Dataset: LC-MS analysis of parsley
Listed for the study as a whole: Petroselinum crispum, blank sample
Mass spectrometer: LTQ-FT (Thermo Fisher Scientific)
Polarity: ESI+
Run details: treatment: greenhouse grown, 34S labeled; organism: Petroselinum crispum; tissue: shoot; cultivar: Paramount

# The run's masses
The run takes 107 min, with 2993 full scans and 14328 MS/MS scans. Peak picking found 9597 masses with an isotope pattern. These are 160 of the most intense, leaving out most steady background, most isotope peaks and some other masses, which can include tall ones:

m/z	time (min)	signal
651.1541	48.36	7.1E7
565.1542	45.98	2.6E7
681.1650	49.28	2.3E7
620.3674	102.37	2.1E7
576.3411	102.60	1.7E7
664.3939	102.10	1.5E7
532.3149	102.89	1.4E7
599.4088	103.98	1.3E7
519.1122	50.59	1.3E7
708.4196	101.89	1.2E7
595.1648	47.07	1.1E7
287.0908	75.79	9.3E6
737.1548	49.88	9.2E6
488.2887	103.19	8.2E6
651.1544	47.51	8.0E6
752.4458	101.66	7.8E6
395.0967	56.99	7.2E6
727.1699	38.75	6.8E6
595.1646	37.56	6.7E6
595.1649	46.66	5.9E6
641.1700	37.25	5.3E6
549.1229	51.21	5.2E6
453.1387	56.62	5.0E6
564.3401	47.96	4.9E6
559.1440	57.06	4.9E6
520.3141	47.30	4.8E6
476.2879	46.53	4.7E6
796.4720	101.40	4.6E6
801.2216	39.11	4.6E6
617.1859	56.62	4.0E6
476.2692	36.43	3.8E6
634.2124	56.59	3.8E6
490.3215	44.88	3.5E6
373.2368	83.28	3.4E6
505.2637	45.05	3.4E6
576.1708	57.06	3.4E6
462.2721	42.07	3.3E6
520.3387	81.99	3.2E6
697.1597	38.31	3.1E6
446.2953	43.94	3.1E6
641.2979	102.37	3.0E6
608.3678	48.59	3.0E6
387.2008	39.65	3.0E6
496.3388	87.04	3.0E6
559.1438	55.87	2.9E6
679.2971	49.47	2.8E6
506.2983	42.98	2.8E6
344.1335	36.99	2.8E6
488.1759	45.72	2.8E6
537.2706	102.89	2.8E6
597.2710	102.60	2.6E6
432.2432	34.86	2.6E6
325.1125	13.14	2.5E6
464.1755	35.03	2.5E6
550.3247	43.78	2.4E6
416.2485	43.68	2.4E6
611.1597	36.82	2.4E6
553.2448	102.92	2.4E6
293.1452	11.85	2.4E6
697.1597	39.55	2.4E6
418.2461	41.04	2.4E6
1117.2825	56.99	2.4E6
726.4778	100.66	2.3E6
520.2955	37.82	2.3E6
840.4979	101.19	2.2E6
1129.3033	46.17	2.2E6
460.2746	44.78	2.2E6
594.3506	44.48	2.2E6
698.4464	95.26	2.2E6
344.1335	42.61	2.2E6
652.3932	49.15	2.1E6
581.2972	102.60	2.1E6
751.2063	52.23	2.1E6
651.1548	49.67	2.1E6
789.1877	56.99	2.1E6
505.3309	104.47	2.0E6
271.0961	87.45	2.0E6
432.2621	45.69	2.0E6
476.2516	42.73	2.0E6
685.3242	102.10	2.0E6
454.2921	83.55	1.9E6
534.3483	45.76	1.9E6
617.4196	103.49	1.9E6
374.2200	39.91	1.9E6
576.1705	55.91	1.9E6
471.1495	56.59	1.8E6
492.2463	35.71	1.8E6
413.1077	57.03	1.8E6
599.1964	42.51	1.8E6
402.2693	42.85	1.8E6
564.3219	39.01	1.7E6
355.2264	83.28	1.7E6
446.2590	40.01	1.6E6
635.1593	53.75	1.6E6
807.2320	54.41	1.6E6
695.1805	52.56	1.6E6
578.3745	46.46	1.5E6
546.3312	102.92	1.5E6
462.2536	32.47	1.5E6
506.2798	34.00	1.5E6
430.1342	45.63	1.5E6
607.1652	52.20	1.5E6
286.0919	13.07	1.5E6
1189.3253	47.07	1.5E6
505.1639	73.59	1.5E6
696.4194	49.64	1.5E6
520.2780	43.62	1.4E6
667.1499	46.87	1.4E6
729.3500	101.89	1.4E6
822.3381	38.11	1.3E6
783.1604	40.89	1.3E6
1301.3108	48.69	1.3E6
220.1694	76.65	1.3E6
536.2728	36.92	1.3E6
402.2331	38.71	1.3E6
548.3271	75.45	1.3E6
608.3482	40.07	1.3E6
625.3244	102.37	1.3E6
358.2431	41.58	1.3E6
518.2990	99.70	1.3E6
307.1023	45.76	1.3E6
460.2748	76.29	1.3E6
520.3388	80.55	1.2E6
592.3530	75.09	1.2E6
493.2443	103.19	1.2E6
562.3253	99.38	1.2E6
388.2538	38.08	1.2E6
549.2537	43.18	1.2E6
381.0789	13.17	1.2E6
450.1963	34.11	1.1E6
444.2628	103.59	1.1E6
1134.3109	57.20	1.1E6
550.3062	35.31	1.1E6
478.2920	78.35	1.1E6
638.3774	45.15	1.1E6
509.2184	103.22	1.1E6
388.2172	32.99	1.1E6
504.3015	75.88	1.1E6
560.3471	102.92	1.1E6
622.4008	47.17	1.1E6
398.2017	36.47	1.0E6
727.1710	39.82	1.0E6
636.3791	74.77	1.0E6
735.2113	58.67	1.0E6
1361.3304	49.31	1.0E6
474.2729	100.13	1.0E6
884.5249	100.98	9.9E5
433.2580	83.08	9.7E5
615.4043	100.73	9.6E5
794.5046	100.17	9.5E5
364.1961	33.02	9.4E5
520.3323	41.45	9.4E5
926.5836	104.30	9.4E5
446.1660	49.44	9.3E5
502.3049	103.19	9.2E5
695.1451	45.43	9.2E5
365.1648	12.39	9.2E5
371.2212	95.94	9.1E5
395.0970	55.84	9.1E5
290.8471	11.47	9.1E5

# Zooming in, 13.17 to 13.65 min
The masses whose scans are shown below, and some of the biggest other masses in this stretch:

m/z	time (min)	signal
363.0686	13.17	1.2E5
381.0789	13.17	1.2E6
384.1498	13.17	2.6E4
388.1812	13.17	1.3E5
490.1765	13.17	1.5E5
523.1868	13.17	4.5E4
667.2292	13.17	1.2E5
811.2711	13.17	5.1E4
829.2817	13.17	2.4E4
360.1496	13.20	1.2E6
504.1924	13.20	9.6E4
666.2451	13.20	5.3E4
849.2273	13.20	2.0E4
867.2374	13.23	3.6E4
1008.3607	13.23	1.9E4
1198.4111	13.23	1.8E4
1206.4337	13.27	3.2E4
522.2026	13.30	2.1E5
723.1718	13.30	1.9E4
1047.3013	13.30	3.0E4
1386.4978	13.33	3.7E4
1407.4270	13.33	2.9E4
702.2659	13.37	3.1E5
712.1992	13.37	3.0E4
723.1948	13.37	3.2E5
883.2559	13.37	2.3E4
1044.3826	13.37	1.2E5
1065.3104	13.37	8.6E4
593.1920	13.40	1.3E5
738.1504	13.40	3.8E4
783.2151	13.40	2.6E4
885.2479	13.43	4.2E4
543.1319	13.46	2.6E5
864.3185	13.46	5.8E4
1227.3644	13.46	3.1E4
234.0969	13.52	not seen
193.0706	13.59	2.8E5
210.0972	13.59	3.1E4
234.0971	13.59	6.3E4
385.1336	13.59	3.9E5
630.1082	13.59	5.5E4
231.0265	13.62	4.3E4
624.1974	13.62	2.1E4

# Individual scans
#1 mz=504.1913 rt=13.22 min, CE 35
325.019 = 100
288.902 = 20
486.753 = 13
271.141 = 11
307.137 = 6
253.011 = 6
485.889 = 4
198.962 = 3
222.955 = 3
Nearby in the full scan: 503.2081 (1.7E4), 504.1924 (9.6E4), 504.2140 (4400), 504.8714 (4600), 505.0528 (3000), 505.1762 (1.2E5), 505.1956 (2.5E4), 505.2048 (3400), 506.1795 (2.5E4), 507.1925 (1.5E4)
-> Best ion formula, uncertain: C18H34NO15+. This ion alone may not settle the call. Some main peaks are unassigned, so the spectrum may be mixed.

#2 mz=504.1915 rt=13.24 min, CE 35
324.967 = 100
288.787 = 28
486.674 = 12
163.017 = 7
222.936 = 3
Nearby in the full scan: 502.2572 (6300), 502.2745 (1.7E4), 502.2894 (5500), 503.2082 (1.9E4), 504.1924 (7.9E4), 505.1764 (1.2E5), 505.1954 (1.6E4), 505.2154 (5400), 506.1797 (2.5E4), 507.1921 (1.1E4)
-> Best ion formula, uncertain: C18H34NO15+. This ion alone may not settle the call. Some main peaks are unassigned, so the spectrum may be mixed.

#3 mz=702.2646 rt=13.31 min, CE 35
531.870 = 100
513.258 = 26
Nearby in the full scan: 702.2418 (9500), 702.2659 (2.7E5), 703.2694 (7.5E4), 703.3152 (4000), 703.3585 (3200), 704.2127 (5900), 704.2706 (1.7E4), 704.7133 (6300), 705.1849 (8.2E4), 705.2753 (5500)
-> Best ion formula, uncertain: C24H48NO22+. This ion alone may not settle the call. Some main peaks are unassigned, so the spectrum may be mixed.

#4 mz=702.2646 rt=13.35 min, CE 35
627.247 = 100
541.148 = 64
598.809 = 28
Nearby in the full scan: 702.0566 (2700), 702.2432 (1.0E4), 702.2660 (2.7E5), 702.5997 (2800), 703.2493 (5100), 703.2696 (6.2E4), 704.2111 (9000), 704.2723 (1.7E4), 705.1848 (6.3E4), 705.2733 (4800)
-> Best ion formula, uncertain: C24H48NO22+. This ion alone may not settle the call.

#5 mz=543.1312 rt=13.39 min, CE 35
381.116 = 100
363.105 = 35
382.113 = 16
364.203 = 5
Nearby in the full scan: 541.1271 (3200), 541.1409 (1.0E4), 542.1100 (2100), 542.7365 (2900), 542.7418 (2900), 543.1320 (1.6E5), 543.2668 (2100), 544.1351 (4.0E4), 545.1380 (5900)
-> C18H32KO16+; most likely C18H32O16 as [M+K]+. No structure assigned. This ion alone may not settle the call.
Assigned peaks:
  363.105: C13H24KO9+
  381.116: C13H26KO10+

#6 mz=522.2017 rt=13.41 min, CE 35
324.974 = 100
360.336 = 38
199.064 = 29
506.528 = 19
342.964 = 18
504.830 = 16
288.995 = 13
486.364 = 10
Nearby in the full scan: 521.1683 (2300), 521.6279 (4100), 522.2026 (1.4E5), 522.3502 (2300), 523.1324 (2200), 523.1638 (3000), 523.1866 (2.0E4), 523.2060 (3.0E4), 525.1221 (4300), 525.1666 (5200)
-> The ion is C18H36NO16+. This scan alone may not settle the call.

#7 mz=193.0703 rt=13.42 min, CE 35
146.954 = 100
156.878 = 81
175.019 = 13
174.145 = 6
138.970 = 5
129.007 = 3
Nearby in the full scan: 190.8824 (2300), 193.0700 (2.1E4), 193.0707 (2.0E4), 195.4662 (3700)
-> Best ion formula, uncertain: C7H13O6+. This scan alone may not settle the call. Some main peaks are unassigned, so the spectrum may be mixed.

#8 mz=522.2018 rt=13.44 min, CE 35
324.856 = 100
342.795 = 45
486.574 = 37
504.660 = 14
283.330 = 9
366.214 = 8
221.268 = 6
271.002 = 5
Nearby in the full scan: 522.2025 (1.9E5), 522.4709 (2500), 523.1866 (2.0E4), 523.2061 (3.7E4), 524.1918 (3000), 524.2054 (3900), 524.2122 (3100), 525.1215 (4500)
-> The ion is C18H36NO16+. This scan alone may not settle the call. Some main peaks are unassigned, so the spectrum may be mixed.

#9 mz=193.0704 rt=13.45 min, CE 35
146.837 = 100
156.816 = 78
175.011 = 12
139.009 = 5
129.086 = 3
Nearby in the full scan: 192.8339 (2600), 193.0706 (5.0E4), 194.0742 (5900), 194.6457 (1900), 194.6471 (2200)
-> Best ion formula, uncertain: C7H13O6+. This scan alone may not settle the call. Some main peaks are unassigned, so the spectrum may be mixed.

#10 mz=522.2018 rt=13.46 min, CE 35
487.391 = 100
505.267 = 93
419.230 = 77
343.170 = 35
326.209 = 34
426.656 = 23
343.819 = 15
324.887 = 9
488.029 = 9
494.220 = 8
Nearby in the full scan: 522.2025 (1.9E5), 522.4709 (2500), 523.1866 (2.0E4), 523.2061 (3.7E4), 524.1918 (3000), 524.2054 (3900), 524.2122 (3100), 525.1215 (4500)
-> The ion is C18H36NO16+. This scan alone may not settle the call. Some main peaks are unassigned, so the spectrum may be mixed.

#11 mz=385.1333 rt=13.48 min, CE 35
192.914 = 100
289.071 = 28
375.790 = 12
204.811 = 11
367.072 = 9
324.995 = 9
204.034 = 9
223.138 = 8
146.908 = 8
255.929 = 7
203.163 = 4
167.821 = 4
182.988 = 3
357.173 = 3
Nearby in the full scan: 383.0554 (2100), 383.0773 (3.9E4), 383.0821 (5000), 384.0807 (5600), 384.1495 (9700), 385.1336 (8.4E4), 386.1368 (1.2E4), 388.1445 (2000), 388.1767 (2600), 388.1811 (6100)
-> The ion is C14H25O12+. This ion alone may not settle the call. Some main peaks are unassigned, so the spectrum may be mixed.

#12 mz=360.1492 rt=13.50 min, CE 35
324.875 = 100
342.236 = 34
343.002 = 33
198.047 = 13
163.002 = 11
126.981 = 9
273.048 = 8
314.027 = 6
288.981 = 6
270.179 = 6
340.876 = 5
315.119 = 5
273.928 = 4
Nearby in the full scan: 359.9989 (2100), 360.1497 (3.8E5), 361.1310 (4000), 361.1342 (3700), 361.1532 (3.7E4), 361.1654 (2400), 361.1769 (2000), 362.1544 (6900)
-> Best ion formula, uncertain: C12H26NO11+. This ion alone may not settle the call. Some main peaks are unassigned, so the spectrum may be mixed.

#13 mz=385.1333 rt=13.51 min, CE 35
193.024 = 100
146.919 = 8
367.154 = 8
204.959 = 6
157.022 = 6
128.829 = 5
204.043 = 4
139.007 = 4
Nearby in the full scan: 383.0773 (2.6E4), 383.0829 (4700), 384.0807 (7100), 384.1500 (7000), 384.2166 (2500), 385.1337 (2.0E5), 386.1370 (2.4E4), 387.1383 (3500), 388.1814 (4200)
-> The ion is C14H25O12+. This ion alone may not settle the call. Some main peaks are unassigned, so the spectrum may be mixed.

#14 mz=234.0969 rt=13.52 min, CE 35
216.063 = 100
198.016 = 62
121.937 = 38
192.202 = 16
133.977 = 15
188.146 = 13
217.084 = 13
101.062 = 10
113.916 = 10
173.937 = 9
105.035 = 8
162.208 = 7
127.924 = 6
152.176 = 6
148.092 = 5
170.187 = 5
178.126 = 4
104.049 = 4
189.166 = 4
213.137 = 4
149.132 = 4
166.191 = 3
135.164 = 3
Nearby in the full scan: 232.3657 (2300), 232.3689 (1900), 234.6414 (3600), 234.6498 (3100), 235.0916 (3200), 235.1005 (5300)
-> Best ion formula, uncertain: C9H16NO6+. This ion alone may not settle the call. Some main peaks are unassigned, so the spectrum may be mixed.

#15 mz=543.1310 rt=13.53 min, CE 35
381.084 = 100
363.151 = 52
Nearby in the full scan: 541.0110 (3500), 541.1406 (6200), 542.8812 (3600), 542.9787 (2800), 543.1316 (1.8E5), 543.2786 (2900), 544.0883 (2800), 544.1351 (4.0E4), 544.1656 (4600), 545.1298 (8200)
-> The ion is C21H28NaO15+. This scan alone may not settle the call.

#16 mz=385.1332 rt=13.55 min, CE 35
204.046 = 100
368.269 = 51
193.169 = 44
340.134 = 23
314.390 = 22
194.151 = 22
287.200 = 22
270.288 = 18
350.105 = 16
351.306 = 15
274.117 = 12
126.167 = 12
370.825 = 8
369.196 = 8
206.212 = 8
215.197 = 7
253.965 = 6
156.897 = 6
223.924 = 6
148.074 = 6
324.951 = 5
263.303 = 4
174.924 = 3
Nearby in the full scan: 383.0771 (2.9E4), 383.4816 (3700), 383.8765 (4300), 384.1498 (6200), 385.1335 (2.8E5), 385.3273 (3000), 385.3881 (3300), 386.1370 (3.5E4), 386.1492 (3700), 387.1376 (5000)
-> Best ion formula, uncertain: C14H25O12+. This ion alone may not settle the call. Some main peaks are unassigned, so the spectrum may be mixed.

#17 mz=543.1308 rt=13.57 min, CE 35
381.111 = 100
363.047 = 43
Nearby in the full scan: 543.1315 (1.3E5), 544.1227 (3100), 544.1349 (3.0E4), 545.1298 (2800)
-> The ion is C21H28NaO15+. This scan alone may not settle the call. Some main peaks are unassigned, so the spectrum may be mixed.

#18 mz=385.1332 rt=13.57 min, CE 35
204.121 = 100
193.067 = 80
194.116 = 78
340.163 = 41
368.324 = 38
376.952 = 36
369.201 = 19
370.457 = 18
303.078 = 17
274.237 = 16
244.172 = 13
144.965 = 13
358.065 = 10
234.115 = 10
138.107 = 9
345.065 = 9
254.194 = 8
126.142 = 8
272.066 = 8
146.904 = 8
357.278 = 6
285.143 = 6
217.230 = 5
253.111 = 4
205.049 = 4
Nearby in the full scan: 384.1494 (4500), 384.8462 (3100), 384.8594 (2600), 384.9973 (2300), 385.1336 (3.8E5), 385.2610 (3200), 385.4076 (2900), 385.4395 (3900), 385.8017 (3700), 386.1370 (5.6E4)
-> Best ion formula, uncertain: C14H25O12+. This ion alone may not settle the call. Some main peaks are unassigned, so the spectrum may be mixed.

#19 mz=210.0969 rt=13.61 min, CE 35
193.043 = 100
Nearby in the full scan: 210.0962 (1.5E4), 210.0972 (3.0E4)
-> Best ion formula, uncertain: C7H16NO6+. This ion alone may not settle the call. Some main peaks are unassigned, so the spectrum may be mixed.

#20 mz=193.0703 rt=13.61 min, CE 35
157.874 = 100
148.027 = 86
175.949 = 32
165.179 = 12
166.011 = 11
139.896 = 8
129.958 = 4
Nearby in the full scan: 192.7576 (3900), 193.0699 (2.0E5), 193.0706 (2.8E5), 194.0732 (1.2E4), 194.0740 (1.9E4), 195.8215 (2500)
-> The ion is C7H13O6+. This scan alone may not settle the call. Some main peaks are unassigned, so the spectrum may be mixed.

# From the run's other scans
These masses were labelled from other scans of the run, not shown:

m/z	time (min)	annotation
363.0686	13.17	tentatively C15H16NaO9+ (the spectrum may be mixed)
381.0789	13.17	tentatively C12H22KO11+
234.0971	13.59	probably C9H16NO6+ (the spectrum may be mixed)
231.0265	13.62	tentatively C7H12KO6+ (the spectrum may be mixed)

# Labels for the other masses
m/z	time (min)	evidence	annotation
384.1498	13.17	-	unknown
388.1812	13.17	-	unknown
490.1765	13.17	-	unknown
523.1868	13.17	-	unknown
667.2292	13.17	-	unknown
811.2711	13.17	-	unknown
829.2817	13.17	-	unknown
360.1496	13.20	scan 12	tentatively C12H26NO11+ (the spectrum may be mixed)
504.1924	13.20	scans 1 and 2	tentatively C18H34NO15+ (the spectrum may be mixed)
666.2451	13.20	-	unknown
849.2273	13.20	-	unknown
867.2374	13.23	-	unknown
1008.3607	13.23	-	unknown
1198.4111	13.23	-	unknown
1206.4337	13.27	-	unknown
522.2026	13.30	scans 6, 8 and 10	probably C18H36NO16+
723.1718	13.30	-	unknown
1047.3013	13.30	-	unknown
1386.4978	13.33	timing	probably [2M+NH4]+ of the molecule that gives 702.2659 (tentatively C24H44O22)
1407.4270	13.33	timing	probably [2M+K]+ of the molecule that gives 702.2659 (tentatively C24H44O22)
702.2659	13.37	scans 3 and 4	tentatively C24H48NO22+ (the spectrum may be mixed), which with 723.1948, 1386.4978 and 1407.4270 fits [M+NH4]+ of C24H44O22
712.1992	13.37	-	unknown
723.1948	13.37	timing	probably [M+K]+ of the molecule that gives 702.2659 (tentatively C24H44O22)
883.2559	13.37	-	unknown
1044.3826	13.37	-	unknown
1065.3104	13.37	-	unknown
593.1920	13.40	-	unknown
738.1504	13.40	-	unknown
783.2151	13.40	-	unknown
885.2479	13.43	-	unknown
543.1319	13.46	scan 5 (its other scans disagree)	probably C18H32O16 [M+K]+
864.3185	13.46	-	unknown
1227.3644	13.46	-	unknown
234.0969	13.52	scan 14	tentatively C9H16NO6+ (the spectrum may be mixed) (not in the survey scan, so doubtful)
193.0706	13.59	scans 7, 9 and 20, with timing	probably [M+H]+ of the molecule that gives 231.0265 (tentatively C7H12O6)
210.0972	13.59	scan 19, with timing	probably [M+NH4]+ of the molecule that gives 231.0265 (tentatively C7H12O6)
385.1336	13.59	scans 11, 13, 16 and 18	probably C14H25O12+ (the spectrum may be mixed)
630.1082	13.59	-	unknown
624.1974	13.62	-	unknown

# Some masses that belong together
- At 13.37 min, 4 masses probably come from one molecule, C24H44O22: 702.2659 [M+NH4]+, 723.1948 [M+K]+, 1386.4978 [2M+NH4]+ and 1407.4270 [2M+K]+.
- At 13.62 min, 3 masses probably come from one molecule, C7H12O6: 231.0265 [M+K]+, 193.0706 [M+H]+ and 210.0972 [M+NH4]+.